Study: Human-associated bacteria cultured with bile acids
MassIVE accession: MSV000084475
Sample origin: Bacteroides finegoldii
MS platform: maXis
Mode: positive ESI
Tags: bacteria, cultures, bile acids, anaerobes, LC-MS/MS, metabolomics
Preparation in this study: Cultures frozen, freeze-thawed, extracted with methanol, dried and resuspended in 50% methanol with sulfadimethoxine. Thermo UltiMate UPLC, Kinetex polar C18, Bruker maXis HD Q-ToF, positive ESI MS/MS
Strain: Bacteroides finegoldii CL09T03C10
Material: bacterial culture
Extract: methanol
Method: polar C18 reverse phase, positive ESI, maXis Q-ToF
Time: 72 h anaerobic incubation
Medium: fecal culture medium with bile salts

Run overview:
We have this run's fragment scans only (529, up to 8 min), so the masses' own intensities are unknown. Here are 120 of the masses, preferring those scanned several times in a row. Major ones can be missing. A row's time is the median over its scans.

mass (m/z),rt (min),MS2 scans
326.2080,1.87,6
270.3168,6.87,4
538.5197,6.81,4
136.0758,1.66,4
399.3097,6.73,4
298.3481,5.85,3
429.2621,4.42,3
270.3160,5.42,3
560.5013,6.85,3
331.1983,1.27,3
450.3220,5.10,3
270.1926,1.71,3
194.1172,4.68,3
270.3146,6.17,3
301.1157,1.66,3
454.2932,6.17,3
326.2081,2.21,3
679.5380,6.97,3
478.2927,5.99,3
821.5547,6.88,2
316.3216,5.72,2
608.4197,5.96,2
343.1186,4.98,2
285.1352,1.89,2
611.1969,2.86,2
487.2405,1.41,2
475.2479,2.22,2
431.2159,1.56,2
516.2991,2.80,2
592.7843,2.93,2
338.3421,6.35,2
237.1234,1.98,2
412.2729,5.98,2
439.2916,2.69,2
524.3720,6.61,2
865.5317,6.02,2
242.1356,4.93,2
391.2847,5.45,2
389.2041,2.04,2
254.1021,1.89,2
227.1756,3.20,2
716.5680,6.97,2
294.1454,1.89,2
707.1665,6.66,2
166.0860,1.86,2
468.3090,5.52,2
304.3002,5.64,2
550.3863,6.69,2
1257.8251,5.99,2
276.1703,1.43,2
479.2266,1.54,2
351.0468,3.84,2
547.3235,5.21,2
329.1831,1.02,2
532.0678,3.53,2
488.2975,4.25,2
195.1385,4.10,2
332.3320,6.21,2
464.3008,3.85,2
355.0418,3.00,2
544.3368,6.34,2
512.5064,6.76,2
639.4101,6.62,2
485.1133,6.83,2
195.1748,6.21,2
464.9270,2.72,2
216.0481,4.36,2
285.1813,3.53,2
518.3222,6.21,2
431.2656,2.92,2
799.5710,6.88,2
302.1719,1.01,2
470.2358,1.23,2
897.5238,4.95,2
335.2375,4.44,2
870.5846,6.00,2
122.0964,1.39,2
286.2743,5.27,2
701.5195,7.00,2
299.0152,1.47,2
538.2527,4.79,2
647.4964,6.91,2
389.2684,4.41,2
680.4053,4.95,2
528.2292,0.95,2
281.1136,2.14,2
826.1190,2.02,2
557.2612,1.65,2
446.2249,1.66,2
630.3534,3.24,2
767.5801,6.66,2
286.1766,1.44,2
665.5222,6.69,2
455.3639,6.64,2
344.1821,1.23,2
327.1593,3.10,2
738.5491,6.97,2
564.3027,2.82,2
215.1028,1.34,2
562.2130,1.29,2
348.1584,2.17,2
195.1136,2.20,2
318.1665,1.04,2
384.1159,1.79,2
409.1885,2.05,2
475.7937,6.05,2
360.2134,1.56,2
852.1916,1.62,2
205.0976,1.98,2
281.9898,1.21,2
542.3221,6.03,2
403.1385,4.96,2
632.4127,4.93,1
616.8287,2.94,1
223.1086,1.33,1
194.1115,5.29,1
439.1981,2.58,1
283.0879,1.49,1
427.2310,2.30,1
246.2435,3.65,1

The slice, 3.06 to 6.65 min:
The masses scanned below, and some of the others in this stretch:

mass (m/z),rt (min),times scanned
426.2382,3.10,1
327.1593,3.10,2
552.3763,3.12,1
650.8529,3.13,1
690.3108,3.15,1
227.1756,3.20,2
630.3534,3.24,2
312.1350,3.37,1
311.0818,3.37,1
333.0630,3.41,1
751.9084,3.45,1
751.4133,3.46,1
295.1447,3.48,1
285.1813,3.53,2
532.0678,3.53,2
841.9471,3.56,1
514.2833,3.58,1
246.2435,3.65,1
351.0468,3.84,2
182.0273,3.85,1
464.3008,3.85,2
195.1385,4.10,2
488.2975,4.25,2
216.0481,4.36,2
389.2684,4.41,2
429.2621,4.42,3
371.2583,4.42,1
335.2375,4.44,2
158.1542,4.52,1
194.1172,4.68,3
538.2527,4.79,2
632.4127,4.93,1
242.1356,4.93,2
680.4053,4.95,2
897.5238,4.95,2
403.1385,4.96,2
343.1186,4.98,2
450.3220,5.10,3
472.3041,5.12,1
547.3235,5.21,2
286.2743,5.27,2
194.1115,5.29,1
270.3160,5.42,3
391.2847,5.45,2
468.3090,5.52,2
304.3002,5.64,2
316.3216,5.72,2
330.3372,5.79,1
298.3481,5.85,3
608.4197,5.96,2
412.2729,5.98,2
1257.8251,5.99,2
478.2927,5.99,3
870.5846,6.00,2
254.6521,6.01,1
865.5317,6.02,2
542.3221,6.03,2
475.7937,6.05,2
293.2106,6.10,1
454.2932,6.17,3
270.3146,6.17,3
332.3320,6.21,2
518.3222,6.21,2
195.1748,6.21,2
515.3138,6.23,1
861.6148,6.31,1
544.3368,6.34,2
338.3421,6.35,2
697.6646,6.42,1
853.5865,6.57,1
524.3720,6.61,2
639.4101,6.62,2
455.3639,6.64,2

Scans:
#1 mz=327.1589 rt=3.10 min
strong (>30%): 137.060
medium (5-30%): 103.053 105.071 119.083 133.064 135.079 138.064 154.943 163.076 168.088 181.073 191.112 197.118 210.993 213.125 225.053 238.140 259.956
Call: Likely formula C20H22O4 ([M+H]+, ion C20H23O4+).

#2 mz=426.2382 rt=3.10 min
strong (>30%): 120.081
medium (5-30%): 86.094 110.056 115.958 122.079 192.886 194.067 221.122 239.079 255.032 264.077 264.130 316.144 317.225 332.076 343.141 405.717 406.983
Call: Tentative composition C24H32N3O4+. (p = 0.55).
Annotated peaks: 120.081: C8H10N+
Chance of each structure for C24H31N3O4 [M+H]+: 0.10 Phe-Phe-Leu, CC(C)CC(NC(=O)C(Cc1ccccc1)NC(=O)C(N)Cc1ccccc1)C(=O)O | 0.07 Phe-Leu-Phe, CC(C)CC(NC(=O)C(N)Cc1ccccc1)C(=O)NC(Cc1ccccc1)C(=O)O | 0.03 Phe-Phe-Ile, CCC(C)C(NC(=O)C(Cc1ccccc1)NC(=O)C(N)Cc1ccccc1)C(=O)O | 0.80 none of these

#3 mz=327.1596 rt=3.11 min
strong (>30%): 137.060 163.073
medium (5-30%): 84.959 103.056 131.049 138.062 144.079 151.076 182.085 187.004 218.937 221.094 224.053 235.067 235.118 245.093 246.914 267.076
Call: Ion formula C20H23O4+; adduct and structure open. (p = 0.99).
Annotated peaks: 131.049: C9H7O+ | 137.060: C8H9O2+ | 151.076: C9H11O2+
Chance of each structure for C20H26O6 [M+H-2H2O]+: 0.08 Secoisolariciresinol, COc1cc(CC(CO)C(CO)Cc2ccc(O)c(OC)c2)ccc1O | 0.04 COc1ccc(CC(CO)C(CO)Cc2ccc(O)c(OC)c2)cc1O (in silico) | 0.88 none of these

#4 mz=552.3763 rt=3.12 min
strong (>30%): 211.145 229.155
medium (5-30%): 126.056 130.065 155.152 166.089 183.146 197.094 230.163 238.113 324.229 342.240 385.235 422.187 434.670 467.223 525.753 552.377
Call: Tentative composition C28H50N5O6+.

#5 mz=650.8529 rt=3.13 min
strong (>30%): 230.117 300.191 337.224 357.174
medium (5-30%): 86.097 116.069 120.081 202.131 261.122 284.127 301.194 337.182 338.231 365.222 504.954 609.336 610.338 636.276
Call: By mass alone: 120.081 C8H10N+, 86.097 C5H12N+. Commonly read as 120.081 (phenylalanine immonium), 86.097 (leucine or isoleucine immonium), though other structures fit.

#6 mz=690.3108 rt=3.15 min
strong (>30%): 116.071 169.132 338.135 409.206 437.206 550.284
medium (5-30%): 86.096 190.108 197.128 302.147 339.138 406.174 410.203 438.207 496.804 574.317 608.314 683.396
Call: By mass alone: 116.071 C5H10NO2+, 86.096 C5H12N+.

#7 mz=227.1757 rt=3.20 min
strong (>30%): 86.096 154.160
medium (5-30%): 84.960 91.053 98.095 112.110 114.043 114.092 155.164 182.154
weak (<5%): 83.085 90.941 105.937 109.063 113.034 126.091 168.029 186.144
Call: Ion formula C12H23N2O2+; adduct and structure open. A better scan would help confirm this. (p = 0.97).
Annotated peaks: 86.096: C5H12N+ | 91.053: C7H7+ | 114.092: C6H12NO+ | 154.160: C10H20N+ (loss of C2H3NO2) | 182.154: C11H20NO+ (loss of CH3NO)
Chance of each structure: 0.09 Leucylleucine, CC(C)CC(N)C(=O)NC(CC(C)C)C(=O)O as [M+H-H2O]+ | 0.08 Cyclo(L-leucyl-leucyl), CC(C)CC1NC(=O)C(CC(C)C)NC1=O as [M+H]+ | 0.06 Cyclo-(Leu-Ile), CCC(C)C1N=C(O)C(CC(C)C)N=C1O as [M+H]+ | 0.77 none of these

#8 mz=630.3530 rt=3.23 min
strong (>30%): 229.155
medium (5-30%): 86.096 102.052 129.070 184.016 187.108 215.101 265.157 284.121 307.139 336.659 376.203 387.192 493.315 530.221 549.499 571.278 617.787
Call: Mass differences fit C3H9N to 571.278. By mass alone: 129.070 C10H9+, 86.096 C5H12N+.

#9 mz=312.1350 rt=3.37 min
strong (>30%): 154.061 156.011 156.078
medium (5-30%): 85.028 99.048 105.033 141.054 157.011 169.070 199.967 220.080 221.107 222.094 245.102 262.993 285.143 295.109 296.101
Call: Ion formula C17H18N3O3+; adduct and structure open. A better scan would help confirm this.

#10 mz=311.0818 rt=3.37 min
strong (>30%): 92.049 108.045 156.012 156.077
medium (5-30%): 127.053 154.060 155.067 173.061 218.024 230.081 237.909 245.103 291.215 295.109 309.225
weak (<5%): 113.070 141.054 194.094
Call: [M+H]+ of C12H14N4O4S. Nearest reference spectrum Sulfadimethoxine, COc1cc(NS(=O)(=O)c2ccc(N)cc2)nc(OC)n1; the fit is partial, so an isomer is as likely. Ambiguous: Sulfadoxine (COc1ncnc(NS(=O)(=O)c2ccc(N)cc2)c1OC) fits too. Belongs to Benzenoids / Benzene and substituted derivatives.
Annotated peaks: 92.049: C6H6N+ | 108.045: C6H6NO+ | 141.054: C7H9O3+ | 154.060: C6H8N3O2+ | 156.012: C6H6NO2S+ | 156.077: C6H10N3O2+ | 218.024: C6H8N3O4S+ (loss of C6H7N) | 245.103: C12H13N4O2+ (loss of H2O2S)

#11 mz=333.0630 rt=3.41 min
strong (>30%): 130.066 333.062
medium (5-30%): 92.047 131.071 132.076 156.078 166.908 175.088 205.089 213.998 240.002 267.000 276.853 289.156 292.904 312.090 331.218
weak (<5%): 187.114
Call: Appears at about the same time as scan 10, and the two masses fit one molecule, C12H14N4O4S, as [M+H]+ there and [M+Na]+ here. Tentatively Sulfadimethoxine, COc1cc(NS(=O)(=O)c2ccc(N)cc2)nc(OC)n1 (C12H14N4O4S, [M+Na]+). (p = 0.52). Likely class: Benzene and substituted derivatives. Another ion of the same compound would help confirm this.
Annotated peaks: 92.047: C4H7NNa+ | 130.066: C9H8N+ | 132.076: C4H10N3O2+ | 156.078: C9H11NNa+ | 333.062: C12H14N4NaO4S+ precursor

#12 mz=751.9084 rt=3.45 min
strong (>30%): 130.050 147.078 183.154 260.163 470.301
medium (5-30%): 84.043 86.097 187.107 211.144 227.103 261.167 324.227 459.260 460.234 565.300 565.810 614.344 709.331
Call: By mass alone: 130.050 C5H8NO3+, 86.097 C5H12N+. Commonly read as 86.097 (leucine or isoleucine immonium), though other structures fit.

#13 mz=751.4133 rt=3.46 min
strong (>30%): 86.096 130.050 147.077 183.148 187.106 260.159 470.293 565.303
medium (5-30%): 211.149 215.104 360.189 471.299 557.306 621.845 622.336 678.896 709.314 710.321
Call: By mass alone: 130.050 C5H8NO3+, 86.096 C5H12N+. Commonly read as 86.096 (leucine or isoleucine immonium), though other structures fit.

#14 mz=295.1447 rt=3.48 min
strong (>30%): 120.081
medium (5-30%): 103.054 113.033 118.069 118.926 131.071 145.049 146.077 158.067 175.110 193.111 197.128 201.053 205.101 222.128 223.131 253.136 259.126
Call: Tentative composition C18H19N2O2+. (p = 0.84).
Annotated peaks: 103.054: C8H7+ | 113.033: C4H5N2O2+ | 120.081: C8H10N+ | 205.101: C16H13+ (loss of C2H6N2O2) | 222.128: C16H16N+ (loss of C2H3NO2)

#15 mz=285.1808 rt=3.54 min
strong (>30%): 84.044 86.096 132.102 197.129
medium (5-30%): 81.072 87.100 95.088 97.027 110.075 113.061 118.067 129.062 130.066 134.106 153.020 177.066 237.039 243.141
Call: Tentative composition C14H25N2O4+. (p = 0.67). Likely class: Carboxylic acids and derivatives.
Annotated peaks: 84.044: C4H6NO+ | 86.096: C5H12N+ | 130.066: C9H8N+ | 132.102: C6H14NO2+ | 197.129: C10H17N2O2+ (loss of C4H8O2)

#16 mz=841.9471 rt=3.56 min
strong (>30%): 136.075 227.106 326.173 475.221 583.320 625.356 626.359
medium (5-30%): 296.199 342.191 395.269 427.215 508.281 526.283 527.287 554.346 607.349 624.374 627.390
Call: By mass alone: 136.075 C8H10NO+. Commonly read as 136.075 (tyrosine immonium), though other structures fit.

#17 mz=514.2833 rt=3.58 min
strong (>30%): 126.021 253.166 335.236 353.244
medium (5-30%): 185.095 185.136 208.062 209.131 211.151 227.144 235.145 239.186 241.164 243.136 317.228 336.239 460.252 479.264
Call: Likely formula C26H43NO7S ([M+H]+, ion C26H44NO7S+).

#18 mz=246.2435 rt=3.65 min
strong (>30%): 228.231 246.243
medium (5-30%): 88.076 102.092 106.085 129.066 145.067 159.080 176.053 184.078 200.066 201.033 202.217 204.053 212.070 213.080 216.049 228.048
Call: Ion formula C14H32NO2+; adduct and structure open.

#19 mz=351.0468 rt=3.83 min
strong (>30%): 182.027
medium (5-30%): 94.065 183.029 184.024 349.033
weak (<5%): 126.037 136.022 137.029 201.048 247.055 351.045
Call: Likely formula C15H14N2O4S2 ([M+H]+, ion C15H15N2O4S2+). (p = 0.86).
Annotated peaks: 94.065: C6H8N+ | 182.027: C8H8NO2S+ | 184.024: C8H10NS2+ | 351.045: C15H15N2O4S2+ precursor

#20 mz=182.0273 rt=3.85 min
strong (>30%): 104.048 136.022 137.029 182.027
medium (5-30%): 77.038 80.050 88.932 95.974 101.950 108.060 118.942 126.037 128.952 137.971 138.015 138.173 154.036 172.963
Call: Likely formula C8H7NO2S ([M+H]+, ion C8H8NO2S+). (p = 0.80).
Annotated peaks: 77.038: C6H5+ | 80.050: C5H6N+ | 104.048: C7H6N+ (loss of CH2O2S) | 126.037: C6H8NS+ (loss of C2O2) | 136.022: C7H6NS+ (loss of CH2O2) | 137.029: C7H7NS+• | 182.027: C8H8NO2S+ precursor
Chance of each structure for C8H7NO2S [M+H]+: 0.07 O=C1CS(=O)c2ccccc2N1 | 0.07 2-methyl-2H-thieno[3,2-b]pyrrole-5-carboxylic acid, CC1C=C2N=C(C(=O)O)C=C2S1 | 0.04 Cn1sc(=O)c2ccc(O)cc21 (in silico) | 0.82 none of these

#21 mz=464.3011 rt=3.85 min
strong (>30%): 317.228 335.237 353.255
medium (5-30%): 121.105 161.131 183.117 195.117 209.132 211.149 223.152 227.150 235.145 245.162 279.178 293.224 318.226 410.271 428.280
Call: Ion formula C26H42NO6+; adduct and structure open. (p = 0.95). Likely class: Steroids and steroid derivatives.
Annotated peaks: 183.117: C14H15+ | 195.117: C15H15+ | 209.132: C16H17+ | 318.226: C16H32NO5+ | 335.237: C24H31O+ | 353.255: C20H35NO4+• | 428.280: C26H38NO4+ (loss of 2 H2O)

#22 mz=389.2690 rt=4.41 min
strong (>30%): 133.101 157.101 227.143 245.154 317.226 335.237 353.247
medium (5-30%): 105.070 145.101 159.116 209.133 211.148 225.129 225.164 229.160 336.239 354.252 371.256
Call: Ion formula C24H37O4+; adduct and structure open. (p = 1.00). Likely class: Steroids and steroid derivatives.
Annotated peaks: 105.070: C8H9+ | 133.101: C10H13+ | 145.101: C11H13+ | 157.101: C12H13+ | 159.116: C12H15+ | 209.133: C16H17+ | 211.148: C16H19+ | 225.164: C17H21+ | 227.143: C16H19O+ | 245.154: C16H21O2+ | 317.226: C24H29+ | 335.237: C24H31O+ (loss of 3 H2O) | 353.247: C24H33O2+ (loss of 2 H2O) | 371.256: C24H35O3+ (loss of H2O)

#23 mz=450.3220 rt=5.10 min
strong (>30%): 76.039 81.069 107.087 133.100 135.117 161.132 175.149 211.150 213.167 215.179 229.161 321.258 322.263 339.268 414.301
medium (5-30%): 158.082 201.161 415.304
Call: Ion formula C26H44NO5+; adduct and structure open. (p = 1.00). Likely class: Steroids and steroid derivatives.
Annotated peaks: 76.039: C2H6NO2+ | 81.069: C6H9+ | 133.100: C10H13+ | 135.117: C10H15+ | 161.132: C12H17+ | 215.179: C16H23+ | 321.258: C24H33+ | 339.268: C24H35O+ | 414.301: C26H40NO3+ (loss of 2 H2O)

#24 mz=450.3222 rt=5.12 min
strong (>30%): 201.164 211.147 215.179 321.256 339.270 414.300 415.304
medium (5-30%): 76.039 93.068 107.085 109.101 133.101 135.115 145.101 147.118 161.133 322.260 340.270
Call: [M+H]+ of glycodeoxycholic acid (C26H43NO5); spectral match. CC(CCC(=O)NCC(=O)O)C1CCC2C3CCC4CC(O)CCC4(C)C3CC(O)C12C.
Annotated peaks: 107.085: C8H11+ | 109.101: C8H13+ | 133.101: C10H13+ | 145.101: C11H13+ | 161.133: C12H17+ | 201.164: C15H21+ | 211.147: C16H19+ | 215.179: C16H23+ | 321.256: C24H33+ | 414.300: C26H40NO3+ (loss of 2 H2O)

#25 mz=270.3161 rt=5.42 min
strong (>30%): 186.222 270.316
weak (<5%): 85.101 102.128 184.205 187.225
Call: Ion formula C18H40N+; adduct and structure open. (p = 1.00).
Annotated peaks: 102.128: C6H16N+ | 184.205: C12H26N+ (loss of C6H14) | 186.222: C12H28N+ (loss of C6H12) | 270.316: C18H40N+ precursor

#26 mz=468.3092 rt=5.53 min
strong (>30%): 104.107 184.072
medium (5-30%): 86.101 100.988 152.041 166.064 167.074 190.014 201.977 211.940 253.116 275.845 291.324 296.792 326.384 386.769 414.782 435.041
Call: Fragments are those of a lysophosphatidylcholine. Mass fits LPC 14:0, C22H46NO7P, as [M+H]+.
Annotated peaks: 104.107: C5H14NO+ | 166.064: C12H8N+ | 184.072: C5H15NO4P+

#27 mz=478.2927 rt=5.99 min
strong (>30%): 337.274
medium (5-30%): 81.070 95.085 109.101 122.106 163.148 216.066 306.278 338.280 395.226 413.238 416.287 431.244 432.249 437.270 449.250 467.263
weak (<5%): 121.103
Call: [M+H]+ of LPE 18:2, C23H44NO7P (rule-based lipid annotation).
Annotated peaks: 81.070: C6H9+ | 95.085: C7H11+ | 109.101: C8H13+ | 163.148: C12H19+ | 216.066: C12H10NO3+ | 306.278: C20H36NO+ | 337.274: C21H37O3+ | 431.244: C21H38NO6P+•

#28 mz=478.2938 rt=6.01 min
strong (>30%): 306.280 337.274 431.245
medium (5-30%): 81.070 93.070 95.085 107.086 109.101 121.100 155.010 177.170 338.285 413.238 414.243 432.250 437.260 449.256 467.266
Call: Ion formula C23H45NO7P+; adduct and structure open. (p = 0.99). Likely class: Glycerophospholipids.
Annotated peaks: 81.070: C6H9+ | 93.070: C7H9+ | 95.085: C7H11+ | 107.086: C8H11+ | 109.101: C8H13+ | 155.010: C3H8O5P+ | 337.274: C21H37O3+

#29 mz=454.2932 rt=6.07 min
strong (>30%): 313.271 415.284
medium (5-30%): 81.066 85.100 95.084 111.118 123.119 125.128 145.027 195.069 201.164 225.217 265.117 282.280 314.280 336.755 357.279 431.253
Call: LPE 16:0, C21H44NO7P, [M+H]+; lysophosphatidylethanolamine by its class-specific fragments.
Annotated peaks: 85.100: C6H13+ | 145.027: C2H10O5P+ | 201.164: C15H21+

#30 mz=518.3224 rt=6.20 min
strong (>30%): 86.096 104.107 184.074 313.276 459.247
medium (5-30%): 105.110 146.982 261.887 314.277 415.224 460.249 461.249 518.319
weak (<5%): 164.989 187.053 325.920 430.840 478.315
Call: Ion formula C24H50NNaO7P+; adduct and structure open. (p = 1.00). Likely class: Glycerophospholipids.
Annotated peaks: 86.096: C5H12N+ | 104.107: C5H14NO+ | 146.982: C2H5NaO4P+ | 313.276: C22H35N+• | 459.247: C21H41NaO7P+ (loss of C3H9N) | 518.319: C24H50NNaO7P+ precursor

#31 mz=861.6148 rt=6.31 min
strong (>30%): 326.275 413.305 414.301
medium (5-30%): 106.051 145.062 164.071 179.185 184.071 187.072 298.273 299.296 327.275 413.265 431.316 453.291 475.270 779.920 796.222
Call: Likely formula C22H42N2O6 ([2M+H]+, ion C44H85N4O12+). Another ion of the same compound would help confirm this. (p = 0.77).
Annotated peaks: 106.051: C3H8NO3+ | 164.071: C9H10NO2+ | 184.071: C7H10N3O3+ | 299.296: C19H39O2+ | 327.275: C17H35N4O2+ | 413.265: C21H37N2O6+ | 413.305: C27H41O3+ | 414.301: C26H40NO3+

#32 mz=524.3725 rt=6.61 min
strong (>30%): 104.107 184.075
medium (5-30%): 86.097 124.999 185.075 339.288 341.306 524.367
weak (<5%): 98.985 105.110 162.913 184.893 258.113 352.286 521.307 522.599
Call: lysophosphatidylcholine; LPC 18:0; C26H54NO7P; [M+H]+.
Annotated peaks: 86.097: C5H12N+ | 104.107: C5H14NO+ | 124.999: C2H6O4P+ | 339.288: C21H39O3+ | 341.306: C21H41O3+ | 524.367: C26H55NO7P+ precursor

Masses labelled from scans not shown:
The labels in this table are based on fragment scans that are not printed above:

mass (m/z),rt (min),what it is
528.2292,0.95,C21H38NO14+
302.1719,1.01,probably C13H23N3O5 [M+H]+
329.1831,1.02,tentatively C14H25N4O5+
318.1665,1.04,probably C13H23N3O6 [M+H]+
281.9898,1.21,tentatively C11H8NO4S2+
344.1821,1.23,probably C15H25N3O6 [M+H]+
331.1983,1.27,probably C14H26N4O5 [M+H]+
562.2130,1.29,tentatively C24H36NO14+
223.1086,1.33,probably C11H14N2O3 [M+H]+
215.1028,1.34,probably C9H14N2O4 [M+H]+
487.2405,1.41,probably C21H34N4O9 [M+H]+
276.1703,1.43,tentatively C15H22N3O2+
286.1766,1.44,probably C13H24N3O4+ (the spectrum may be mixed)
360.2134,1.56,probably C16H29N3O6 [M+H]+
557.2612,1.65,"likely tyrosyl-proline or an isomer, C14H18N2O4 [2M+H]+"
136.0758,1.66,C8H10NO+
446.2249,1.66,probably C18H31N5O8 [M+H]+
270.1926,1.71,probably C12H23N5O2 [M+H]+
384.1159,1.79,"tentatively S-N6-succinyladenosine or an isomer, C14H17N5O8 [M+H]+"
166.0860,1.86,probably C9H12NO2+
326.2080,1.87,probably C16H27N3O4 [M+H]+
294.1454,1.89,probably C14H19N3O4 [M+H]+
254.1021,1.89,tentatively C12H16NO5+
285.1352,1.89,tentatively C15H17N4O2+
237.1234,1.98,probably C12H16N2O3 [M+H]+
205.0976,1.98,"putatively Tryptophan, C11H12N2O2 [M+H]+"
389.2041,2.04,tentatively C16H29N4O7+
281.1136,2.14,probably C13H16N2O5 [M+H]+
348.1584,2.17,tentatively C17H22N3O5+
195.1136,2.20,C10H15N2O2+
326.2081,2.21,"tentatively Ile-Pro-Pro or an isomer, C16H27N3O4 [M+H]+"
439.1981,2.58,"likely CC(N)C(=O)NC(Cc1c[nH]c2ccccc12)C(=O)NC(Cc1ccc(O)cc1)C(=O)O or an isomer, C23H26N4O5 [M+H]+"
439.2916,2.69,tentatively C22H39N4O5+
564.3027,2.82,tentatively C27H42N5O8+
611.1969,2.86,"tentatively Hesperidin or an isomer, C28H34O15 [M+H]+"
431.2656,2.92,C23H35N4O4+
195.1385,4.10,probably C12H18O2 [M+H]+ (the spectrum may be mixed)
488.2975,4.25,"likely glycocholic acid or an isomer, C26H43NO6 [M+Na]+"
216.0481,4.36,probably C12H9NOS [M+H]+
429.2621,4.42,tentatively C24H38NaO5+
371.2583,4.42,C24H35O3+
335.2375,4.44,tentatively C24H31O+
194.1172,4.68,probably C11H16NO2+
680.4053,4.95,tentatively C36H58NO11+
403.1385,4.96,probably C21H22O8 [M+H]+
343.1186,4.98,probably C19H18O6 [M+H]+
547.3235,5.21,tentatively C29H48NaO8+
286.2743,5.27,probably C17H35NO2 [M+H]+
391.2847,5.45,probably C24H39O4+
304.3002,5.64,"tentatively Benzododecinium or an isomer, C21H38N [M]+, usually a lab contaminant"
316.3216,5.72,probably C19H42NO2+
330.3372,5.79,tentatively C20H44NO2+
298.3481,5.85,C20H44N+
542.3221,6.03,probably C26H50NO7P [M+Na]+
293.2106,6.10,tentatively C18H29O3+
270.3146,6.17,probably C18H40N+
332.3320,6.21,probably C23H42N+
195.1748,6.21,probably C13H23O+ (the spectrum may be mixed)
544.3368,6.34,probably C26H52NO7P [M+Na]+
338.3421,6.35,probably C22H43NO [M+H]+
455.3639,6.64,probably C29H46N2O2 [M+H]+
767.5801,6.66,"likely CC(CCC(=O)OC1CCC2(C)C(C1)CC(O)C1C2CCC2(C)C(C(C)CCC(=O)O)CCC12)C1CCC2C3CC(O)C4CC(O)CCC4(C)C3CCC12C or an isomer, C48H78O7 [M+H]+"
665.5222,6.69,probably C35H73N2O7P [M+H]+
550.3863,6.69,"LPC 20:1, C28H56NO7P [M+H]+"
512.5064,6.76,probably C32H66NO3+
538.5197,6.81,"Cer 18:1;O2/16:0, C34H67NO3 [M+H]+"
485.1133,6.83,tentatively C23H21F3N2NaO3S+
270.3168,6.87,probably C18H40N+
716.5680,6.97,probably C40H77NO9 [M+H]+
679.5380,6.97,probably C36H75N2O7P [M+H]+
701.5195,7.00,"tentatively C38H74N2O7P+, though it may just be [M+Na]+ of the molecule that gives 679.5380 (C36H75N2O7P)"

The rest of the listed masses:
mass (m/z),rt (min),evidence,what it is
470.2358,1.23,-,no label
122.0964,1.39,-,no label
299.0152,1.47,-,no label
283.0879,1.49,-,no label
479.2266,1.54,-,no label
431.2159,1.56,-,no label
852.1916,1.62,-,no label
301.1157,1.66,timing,probably [M+Na]+ of the molecule that gives 557.2612 (likely tyrosyl-proline or an isomer)
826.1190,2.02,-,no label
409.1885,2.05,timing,probably [2M+H]+ of the molecule that gives 205.0976 (putatively Tryptophan)
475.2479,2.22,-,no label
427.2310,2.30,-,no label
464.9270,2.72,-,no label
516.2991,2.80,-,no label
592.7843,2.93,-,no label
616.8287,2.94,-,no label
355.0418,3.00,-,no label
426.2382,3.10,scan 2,tentatively C24H32N3O4+
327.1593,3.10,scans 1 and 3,probably C20H22O4 [M+H]+
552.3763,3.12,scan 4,tentatively C28H50N5O6+
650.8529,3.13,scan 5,no label
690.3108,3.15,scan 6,no label
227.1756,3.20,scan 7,probably C12H23N2O2+
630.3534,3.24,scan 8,no label
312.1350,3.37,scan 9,probably C17H18N3O3+
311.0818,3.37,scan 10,"tentatively Sulfadimethoxine or an isomer, C12H14N4O4S [M+H]+, often an added standard"
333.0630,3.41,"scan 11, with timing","probably [M+Na]+ of the molecule that gives 311.0818 (tentatively Sulfadimethoxine or an isomer), often an added standard"
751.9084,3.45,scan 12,no label
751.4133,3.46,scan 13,no label
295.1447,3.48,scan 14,tentatively C18H19N2O2+
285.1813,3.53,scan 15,tentatively C14H25N2O4+
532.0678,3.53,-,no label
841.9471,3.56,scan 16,no label
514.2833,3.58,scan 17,probably C26H43NO7S [M+H]+
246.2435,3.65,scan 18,probably C14H32NO2+
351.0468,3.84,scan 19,probably C15H14N2O4S2 [M+H]+
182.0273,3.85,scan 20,probably C8H7NO2S [M+H]+
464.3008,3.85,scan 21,C26H42NO6+
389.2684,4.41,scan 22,C24H37O4+
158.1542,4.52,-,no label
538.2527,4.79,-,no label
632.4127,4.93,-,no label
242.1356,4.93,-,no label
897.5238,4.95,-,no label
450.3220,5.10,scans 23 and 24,"putatively glycodeoxycholic acid, C26H43NO5 [M+H]+"
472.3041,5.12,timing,probably [M+Na]+ of the molecule that gives 450.3220 (putatively glycodeoxycholic acid)
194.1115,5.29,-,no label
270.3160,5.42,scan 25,C18H40N+
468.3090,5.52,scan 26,"LPC 14:0, C22H46NO7P [M+H]+"
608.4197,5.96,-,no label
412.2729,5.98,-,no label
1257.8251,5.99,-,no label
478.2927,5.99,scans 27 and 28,"LPE 18:2, C23H44NO7P [M+H]+"
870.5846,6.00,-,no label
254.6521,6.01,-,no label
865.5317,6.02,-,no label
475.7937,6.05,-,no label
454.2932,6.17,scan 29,"LPE 16:0, C21H44NO7P [M+H]+"
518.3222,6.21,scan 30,C24H50NNaO7P+
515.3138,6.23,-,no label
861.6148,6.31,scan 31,probably C22H42N2O6 [2M+H]+
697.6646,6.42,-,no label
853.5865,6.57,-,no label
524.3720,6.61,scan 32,"LPC 18:0, C26H54NO7P [M+H]+"
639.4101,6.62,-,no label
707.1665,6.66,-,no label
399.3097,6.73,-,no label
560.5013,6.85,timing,probably [M+Na]+ of the molecule that gives 538.5197 (Cer 18:1;O2/16:0)
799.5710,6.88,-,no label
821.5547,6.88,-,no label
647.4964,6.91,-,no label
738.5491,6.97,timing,probably [M+Na]+ of the molecule that gives 716.5680 (C40H77NO9)

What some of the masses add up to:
- At 1.65 min, 2 masses probably come from one molecule, likely tyrosyl-proline or an isomer (C14H18N2O4): 557.2612 [2M+H]+ and 301.1157 [M+Na]+.
- At 1.98 min, 2 masses probably come from one molecule, putatively Tryptophan (C11H12N2O2): 205.0976 [M+H]+ and 409.1885 [2M+H]+.
- At 3.37 min, 2 masses probably come from one molecule, tentatively Sulfadimethoxine or an isomer (C12H14N4O4S), often an added standard: 311.0818 [M+H]+ and 333.0630 [M+Na]+.
- At 5.10 min, 2 masses probably come from one molecule, putatively glycodeoxycholic acid (C26H43NO5): 450.3220 [M+H]+ and 472.3041 [M+Na]+.
- At 6.81 min, 2 masses probably come from one molecule, Cer 18:1;O2/16:0 (C34H67NO3): 538.5197 [M+H]+ and 560.5013 [M+Na]+.
- At 6.97 min, 2 masses probably come from one molecule, C40H77NO9: 716.5680 [M+H]+ and 738.5491 [M+Na]+.